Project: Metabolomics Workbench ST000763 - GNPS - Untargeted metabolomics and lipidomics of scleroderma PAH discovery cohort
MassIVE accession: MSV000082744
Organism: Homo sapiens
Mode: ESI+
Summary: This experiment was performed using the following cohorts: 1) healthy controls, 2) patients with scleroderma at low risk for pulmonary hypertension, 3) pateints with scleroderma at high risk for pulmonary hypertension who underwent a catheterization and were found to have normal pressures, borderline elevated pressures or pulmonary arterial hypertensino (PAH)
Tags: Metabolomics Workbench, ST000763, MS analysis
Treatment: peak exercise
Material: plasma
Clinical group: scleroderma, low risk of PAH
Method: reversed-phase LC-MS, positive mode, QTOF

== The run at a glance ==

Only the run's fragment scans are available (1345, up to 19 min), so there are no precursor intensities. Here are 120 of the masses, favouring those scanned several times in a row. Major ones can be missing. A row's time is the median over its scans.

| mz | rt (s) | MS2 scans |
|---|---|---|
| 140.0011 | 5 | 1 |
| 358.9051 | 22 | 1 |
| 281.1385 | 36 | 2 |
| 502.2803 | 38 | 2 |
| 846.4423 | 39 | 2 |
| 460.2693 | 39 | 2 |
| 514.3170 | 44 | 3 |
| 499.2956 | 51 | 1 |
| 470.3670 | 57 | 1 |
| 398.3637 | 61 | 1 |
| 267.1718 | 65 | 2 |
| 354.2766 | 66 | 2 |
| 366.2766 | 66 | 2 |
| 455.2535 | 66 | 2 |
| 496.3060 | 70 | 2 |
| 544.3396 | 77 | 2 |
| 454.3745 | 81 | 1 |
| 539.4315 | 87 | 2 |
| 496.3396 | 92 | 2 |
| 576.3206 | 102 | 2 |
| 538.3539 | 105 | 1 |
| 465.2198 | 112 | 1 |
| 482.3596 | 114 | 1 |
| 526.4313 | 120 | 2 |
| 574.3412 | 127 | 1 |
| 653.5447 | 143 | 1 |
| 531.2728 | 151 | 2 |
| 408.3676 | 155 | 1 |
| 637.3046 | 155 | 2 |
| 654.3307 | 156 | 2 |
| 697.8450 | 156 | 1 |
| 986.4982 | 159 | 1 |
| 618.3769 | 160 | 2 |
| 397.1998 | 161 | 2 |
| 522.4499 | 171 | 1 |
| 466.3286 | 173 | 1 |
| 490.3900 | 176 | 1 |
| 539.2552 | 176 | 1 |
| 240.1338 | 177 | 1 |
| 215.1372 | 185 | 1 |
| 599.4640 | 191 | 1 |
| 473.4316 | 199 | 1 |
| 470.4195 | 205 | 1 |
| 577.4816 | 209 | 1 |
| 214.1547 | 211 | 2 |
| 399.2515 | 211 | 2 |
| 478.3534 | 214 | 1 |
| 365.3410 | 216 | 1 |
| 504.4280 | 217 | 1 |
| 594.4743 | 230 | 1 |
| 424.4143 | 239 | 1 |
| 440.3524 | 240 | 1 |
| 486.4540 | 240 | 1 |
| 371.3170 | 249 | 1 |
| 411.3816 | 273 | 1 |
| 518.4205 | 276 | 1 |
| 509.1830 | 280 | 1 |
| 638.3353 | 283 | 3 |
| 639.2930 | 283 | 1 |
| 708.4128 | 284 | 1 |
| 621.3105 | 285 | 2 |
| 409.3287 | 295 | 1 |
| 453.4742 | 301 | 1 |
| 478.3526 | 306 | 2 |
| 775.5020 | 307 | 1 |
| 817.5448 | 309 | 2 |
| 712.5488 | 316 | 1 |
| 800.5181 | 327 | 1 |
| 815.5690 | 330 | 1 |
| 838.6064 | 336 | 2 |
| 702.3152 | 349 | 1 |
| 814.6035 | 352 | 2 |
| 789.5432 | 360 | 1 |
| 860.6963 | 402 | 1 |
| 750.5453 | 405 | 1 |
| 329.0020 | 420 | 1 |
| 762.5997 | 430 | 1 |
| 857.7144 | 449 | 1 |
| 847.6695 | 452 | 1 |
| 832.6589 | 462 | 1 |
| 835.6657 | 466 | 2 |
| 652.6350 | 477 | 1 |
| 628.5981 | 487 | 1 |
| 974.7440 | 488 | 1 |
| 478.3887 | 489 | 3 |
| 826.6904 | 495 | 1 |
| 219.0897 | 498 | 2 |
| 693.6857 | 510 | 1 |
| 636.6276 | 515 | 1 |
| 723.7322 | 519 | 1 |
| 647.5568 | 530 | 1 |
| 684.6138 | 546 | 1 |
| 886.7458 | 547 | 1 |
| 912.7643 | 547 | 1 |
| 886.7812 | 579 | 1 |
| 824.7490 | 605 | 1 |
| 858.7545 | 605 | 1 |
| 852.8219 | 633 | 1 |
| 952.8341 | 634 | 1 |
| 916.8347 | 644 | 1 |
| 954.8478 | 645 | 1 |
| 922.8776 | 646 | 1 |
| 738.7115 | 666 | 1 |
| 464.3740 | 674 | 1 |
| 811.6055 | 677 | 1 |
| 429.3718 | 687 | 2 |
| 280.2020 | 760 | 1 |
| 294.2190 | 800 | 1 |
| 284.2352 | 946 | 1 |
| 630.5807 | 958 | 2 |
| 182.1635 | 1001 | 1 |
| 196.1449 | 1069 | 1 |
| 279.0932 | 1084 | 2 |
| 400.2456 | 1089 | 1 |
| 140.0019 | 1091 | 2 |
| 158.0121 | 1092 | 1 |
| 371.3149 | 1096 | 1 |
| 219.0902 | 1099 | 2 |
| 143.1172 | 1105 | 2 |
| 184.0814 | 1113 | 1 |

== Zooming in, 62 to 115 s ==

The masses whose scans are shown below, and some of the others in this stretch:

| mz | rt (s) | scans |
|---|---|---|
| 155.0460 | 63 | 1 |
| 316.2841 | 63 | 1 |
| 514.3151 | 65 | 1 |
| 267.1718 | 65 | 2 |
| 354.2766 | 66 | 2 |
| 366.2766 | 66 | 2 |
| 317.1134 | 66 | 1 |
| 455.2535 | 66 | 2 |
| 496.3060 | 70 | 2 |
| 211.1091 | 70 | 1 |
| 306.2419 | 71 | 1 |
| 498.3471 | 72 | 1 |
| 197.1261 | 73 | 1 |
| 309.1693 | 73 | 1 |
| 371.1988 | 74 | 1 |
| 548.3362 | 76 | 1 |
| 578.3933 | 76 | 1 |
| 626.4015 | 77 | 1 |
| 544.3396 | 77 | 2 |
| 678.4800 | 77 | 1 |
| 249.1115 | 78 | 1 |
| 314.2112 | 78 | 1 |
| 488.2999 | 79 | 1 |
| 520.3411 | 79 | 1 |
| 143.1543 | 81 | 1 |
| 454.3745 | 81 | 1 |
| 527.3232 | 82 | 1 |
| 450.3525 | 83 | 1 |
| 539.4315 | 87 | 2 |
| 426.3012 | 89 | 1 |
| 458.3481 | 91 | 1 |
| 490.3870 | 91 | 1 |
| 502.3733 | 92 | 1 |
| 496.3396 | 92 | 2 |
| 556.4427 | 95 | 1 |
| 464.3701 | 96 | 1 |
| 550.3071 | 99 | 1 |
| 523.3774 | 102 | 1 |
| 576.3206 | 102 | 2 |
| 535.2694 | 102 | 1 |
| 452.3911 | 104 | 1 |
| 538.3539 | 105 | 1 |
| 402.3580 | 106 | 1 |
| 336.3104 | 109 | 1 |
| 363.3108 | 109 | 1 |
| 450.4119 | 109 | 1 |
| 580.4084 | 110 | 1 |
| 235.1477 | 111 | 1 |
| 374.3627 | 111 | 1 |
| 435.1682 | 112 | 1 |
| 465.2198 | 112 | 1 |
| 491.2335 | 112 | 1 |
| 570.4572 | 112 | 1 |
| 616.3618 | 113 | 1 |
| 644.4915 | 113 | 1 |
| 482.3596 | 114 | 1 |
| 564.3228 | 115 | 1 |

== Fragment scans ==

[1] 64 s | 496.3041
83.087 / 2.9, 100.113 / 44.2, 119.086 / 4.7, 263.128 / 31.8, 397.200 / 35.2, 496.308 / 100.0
Fragments with one fitting formula: 119.086 C9H11+, 100.113 C6H14N+. Candidate ion formulas, none certain: C23H47NO8P+ 0.49; C30H42NO5+ 0.22.

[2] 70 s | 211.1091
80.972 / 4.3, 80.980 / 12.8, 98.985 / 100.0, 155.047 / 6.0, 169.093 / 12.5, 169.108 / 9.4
Likely formula C8H19O4P ([M+H]+, ion C8H20O4P+). Class: Organic phosphoric acids and derivatives. A better scan would help confirm this.
Peak formulas, by exact mass:
- 155.047 = C4H12O4P+ loss of C4H8
- 98.985 = H4O4P+
Chance of each structure for C8H19O4P [M+H]+:
- 0.12 Di-n-butyl phosphate, CCCCOP(=O)(O)OCCCC
- 0.88 not listed

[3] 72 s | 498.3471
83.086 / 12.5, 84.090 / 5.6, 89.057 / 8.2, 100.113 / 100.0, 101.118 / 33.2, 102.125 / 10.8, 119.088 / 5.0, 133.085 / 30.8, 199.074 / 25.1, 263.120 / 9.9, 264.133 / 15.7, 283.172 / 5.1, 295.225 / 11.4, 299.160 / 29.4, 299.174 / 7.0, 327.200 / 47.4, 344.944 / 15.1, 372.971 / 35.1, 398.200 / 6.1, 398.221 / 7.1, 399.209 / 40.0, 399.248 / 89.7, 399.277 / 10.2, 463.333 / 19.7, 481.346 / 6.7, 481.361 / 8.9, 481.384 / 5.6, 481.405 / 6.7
Fragments with one fitting formula: 100.113 C6H14N+, 83.086 C6H11+.

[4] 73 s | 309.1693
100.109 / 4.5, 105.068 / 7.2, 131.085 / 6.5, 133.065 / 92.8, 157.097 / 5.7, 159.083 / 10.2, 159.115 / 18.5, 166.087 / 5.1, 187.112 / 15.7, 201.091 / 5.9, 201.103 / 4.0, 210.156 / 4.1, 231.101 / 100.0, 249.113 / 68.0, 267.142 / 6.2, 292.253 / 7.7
Likely formula C17H24O5 ([M+H]+, ion C17H25O5+).
Peak formulas, by exact mass:
- 249.113 = C14H17O4+ loss of C3H8O
- 231.101 = C14H15O3+
- 187.112 = C13H15O+
- 133.065 = C9H9O+
- 131.085 = C10H11+

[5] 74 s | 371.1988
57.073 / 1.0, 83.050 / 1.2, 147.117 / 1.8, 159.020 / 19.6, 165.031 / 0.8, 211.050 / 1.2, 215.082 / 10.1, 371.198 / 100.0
Likely metal adduct ion.

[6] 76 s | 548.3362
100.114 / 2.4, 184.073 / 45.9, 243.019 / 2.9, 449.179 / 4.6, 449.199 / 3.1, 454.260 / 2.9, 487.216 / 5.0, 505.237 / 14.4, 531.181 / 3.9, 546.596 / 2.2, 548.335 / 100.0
Tentative composition C27H51NO8P+. A better scan would help confirm this.
Peak formulas, by exact mass:
- 548.335 = C27H51NO8P+ (precursor)
- 454.260 = C20H41NO8P+ loss of C7H10
- 243.019 = C13H8O3P+
- 184.073 = C5H15NO4P+

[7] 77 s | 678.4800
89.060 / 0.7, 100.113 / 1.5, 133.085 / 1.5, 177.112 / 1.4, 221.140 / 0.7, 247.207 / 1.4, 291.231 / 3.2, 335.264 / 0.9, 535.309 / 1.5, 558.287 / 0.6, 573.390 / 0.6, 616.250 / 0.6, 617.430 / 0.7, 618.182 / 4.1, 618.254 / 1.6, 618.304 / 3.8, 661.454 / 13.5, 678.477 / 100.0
[M+NH4]+ of C35H64O11; a weak lead is CCCCCCCCCc1ccc(OCCOCCOCCOCCOCCOCCOCCOCCOCCOCCO)cc1 or something close to it.
Peak formulas, by exact mass:
- 678.477 = C35H68NO11+ (precursor)
- 661.454 = C35H65O11+ loss of NH3
- 617.430 = C33H61O10+ loss of C2H7NO
- 535.309 = C26H47O11+
- 291.231 = C19H31O2+
- 247.207 = C17H27O+
- 221.140 = C10H21O5+
- 177.112 = C8H17O4+
- 133.085 = C6H13O3+
- 89.060 = C4H9O2+
Chance of each structure for C35H64O11 [M+NH4]+:
- 0.42 CCCCCCCCCc1ccc(OCCOCCOCCOCCOCCOCCOCCOCCOCCOCCO)cc1
- 0.10 CCCCCCCCCc1ccccc1OCCOCCOCCOCCOCCOCCOCCOCCOCCOCCO
- 0.06 CCCCCCC(C)(C)c1ccc(OCCOCCOCCOCCOCCOCCOCCOCCOCCOCCO)cc1
- 0.05 CCC(C)CCC(CC)c1ccc(OCCOCCOCCOCCOCCOCCOCCOCCOCCOCCO)cc1
- 0.04 CC(C)CCCCCCc1ccc(OCCOCCOCCOCCOCCOCCOCCOCCOCCOCCO)cc1
- 0.33 not listed

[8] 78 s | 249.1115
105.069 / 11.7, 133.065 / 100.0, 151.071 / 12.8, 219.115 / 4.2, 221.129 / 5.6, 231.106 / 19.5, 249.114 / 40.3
Tentative composition C14H17O4+. A better scan would help confirm this.
Peak formulas, by exact mass:
- 249.114 = C14H17O4+ (precursor)
- 133.065 = C9H9O+
- 105.069 = C8H9+

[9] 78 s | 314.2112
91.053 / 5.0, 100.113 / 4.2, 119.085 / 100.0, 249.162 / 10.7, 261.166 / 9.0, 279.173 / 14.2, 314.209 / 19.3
Likely formula C20H24O2 ([M+NH4]+, ion C20H28NO2+).
Peak formulas, by exact mass:
- 314.209 = C20H28NO2+ (precursor)
- 279.173 = C20H23O+ loss of H2O + NH3
- 261.166 = C20H21+ loss of 2 H2O + NH3
- 249.162 = C19H21+
- 119.085 = C9H11+
- 91.053 = C7H7+

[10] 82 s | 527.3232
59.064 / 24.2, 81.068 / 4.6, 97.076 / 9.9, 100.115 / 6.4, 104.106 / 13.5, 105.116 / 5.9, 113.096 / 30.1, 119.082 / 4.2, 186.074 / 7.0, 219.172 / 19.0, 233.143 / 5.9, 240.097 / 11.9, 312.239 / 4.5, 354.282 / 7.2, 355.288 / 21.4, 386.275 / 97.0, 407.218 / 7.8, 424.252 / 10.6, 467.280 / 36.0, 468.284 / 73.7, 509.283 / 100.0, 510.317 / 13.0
Fragments with one fitting formula: 104.106 C5H14NO+, 97.076 C5H9N2+.

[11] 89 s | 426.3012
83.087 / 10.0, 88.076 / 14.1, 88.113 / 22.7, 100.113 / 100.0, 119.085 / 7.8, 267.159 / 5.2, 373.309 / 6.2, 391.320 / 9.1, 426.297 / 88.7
Tentative composition C27H40NO3+.
Peak formulas, by exact mass:
- 426.297 = C27H40NO3+ (precursor)
- 119.085 = C9H11+
- 100.113 = C6H14N+
- 88.113 = C5H14N+
- 88.076 = C4H10NO+

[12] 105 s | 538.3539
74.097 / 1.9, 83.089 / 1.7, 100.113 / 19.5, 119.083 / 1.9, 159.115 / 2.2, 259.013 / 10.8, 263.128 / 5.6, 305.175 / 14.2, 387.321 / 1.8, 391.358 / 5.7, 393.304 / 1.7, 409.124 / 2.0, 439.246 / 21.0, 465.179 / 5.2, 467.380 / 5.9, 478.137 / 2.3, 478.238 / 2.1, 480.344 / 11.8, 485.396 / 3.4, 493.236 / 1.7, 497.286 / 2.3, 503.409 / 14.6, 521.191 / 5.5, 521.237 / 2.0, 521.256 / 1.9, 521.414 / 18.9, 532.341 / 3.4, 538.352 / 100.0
Fragments with one fitting formula: 100.113 C6H14N+, 74.097 C4H12N+.

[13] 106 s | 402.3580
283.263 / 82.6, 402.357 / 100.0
Tentative composition C23H48NO4+.
Peak formulas, by exact mass:
- 402.357 = C23H48NO4+ (precursor)
- 283.263 = C18H35O2+

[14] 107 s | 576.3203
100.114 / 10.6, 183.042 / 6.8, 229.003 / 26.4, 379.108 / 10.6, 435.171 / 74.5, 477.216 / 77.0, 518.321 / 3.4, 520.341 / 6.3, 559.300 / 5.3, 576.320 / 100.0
Candidate ion formulas, none certain: C28H52NO7P2+ 0.86. If right, neutral C28H51NO7P2, [M+H]+. Assuming C28H52NO7P2+: assigned ions: 559.300 C28H49O7P2+, 477.216 C22H39O7P2+, 435.171 C19H33O7P2+, 379.108 C15H25O7P2+, 229.003 C5H11O6P2+.

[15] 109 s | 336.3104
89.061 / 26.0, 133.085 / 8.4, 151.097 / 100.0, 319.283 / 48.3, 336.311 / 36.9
[M+NH4]+ of C18H38O4; probably Triethylene Glycol Monododecyl Ether, CCCCCCCCCCCCOCCOCCOCCO or a near isomer. Class: Organooxygen compounds.
Peak formulas, by exact mass:
- 336.311 = C18H42NO4+ (precursor)
- 319.283 = C18H39O4+ loss of NH3
- 151.097 = C6H15O4+

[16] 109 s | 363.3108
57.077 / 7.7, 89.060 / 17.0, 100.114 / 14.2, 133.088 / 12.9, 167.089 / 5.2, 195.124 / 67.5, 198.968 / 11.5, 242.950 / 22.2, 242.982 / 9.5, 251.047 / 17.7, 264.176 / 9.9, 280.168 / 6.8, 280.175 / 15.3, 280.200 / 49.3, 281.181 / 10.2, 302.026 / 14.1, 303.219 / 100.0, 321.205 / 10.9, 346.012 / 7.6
Tentative composition C20H43O5+. A better scan would help confirm this.

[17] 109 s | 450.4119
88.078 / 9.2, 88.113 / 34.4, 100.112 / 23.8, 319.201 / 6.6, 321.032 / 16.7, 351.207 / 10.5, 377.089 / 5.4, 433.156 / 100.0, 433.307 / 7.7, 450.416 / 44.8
Fragments with one fitting formula: 100.112 C6H14N+, 88.113 C5H14N+.

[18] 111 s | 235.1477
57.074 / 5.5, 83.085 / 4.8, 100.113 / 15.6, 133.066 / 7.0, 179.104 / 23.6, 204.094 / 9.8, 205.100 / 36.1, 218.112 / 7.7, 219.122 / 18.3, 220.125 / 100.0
Tentative composition C18H19+.
Peak formulas, by exact mass:
- 205.100 = C16H13+ loss of C2H6
- 83.085 = C6H11+

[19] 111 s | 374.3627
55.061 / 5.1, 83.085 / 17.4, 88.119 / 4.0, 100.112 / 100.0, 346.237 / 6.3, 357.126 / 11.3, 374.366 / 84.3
Tentative composition C22H48NO3+.
Peak formulas, by exact mass:
- 374.366 = C22H48NO3+ (precursor)
- 100.112 = C6H14N+
- 83.085 = C6H11+
Chance of each structure for C22H44O3 [M+NH4]+:
- 0.12 Methyl 21-hydroxyheneicosanoate, COC(=O)CCCCCCCCCCCCCCCCCCCCO
- 0.08 22-hydroxydocosanoate, O=C(O)CCCCCCCCCCCCCCCCCCCCCO
- 0.80 not listed

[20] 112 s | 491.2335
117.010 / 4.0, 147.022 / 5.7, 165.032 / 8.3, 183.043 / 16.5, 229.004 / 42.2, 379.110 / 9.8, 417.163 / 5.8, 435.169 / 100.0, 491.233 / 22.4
Tentative composition C23H41O7P2+. Class: Benzene and substituted derivatives.
Peak formulas, by exact mass:
- 491.233 = C23H41O7P2+ (precursor)
- 435.169 = C19H33O7P2+ loss of C4H8
- 417.163 = C19H31O6P2+ loss of C4H10O
- 379.110 = C15H25O7P2+
- 165.032 = C5H10O4P+

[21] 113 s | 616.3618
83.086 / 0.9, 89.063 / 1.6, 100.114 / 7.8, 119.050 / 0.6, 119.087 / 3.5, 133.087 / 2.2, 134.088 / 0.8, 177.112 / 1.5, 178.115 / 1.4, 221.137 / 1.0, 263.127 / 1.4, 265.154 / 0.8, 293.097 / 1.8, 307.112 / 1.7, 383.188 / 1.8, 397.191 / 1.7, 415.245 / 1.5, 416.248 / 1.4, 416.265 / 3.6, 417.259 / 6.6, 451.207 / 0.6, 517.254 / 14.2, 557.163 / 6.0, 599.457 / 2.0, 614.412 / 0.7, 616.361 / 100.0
Fragments with one fitting formula: 119.087 C9H11+, 83.086 C6H11+.

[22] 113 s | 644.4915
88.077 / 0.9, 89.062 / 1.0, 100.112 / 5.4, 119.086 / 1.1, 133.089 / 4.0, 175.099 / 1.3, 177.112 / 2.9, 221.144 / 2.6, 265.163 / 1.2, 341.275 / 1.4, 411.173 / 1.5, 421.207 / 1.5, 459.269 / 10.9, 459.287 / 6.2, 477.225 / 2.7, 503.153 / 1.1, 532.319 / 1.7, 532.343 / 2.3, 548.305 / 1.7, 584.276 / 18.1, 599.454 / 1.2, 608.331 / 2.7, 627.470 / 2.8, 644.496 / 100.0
Fragments with one fitting formula: 119.086 C9H11+, 100.112 C6H14N+.

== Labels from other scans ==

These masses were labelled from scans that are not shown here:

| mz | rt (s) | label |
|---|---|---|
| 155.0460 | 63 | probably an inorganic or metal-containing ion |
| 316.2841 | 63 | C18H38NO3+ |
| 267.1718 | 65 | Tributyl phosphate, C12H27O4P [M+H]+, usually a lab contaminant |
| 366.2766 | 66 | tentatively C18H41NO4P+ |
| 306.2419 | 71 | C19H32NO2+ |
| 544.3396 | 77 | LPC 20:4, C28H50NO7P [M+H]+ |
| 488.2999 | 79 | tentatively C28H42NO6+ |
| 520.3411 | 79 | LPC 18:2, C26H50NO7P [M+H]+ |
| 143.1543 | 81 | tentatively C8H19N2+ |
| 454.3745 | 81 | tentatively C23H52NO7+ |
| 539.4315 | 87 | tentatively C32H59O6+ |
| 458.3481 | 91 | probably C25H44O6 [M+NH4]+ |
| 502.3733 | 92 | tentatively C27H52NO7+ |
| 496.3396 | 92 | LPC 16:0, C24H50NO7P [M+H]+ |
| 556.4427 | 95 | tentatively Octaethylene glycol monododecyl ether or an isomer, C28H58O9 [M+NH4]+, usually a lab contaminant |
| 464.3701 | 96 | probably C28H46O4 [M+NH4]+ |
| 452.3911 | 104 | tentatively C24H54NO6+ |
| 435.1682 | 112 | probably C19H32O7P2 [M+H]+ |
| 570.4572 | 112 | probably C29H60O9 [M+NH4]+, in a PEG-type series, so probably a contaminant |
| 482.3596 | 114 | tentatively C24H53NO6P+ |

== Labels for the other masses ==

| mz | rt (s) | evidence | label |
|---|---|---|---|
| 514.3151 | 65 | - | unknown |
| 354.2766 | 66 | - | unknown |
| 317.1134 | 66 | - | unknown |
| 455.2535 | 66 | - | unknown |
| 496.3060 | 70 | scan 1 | unknown |
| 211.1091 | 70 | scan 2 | probably C8H19O4P [M+H]+ |
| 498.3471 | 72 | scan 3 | unknown |
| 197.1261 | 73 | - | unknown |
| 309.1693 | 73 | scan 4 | probably C17H24O5 [M+H]+ |
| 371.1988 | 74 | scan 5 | probably a metal adduct ion |
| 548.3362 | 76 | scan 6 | tentatively C27H51NO8P+ |
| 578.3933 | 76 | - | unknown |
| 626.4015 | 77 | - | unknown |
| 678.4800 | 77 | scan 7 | tentatively CCCCCCCCCc1ccc(OCCOCCOCCOCCOCCOCCOCCOCCOCCOCCO)cc1 or an isomer, C35H64O11 [M+NH4]+, usually a lab contaminant |
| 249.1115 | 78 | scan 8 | tentatively C14H17O4+ |
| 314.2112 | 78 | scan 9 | probably C20H24O2 [M+NH4]+ |
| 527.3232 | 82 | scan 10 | unknown |
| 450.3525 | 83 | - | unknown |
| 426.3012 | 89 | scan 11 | tentatively C27H40NO3+ |
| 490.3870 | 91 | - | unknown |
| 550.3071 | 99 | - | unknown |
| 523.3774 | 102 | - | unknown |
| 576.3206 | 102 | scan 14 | unknown |
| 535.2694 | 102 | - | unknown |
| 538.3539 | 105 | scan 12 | unknown |
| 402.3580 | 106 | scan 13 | tentatively C23H48NO4+ |
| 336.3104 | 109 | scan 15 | likely Triethylene Glycol Monododecyl Ether or an isomer, C18H38O4 [M+NH4]+, usually a lab contaminant |
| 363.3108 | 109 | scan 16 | tentatively C20H43O5+ |
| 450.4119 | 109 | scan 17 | unknown |
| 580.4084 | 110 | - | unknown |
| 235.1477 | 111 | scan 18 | tentatively C18H19+ |
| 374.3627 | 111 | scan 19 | tentatively C22H48NO3+ |
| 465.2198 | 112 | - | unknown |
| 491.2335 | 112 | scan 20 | tentatively C23H41O7P2+ |
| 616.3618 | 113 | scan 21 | unknown |
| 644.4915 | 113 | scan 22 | unknown |
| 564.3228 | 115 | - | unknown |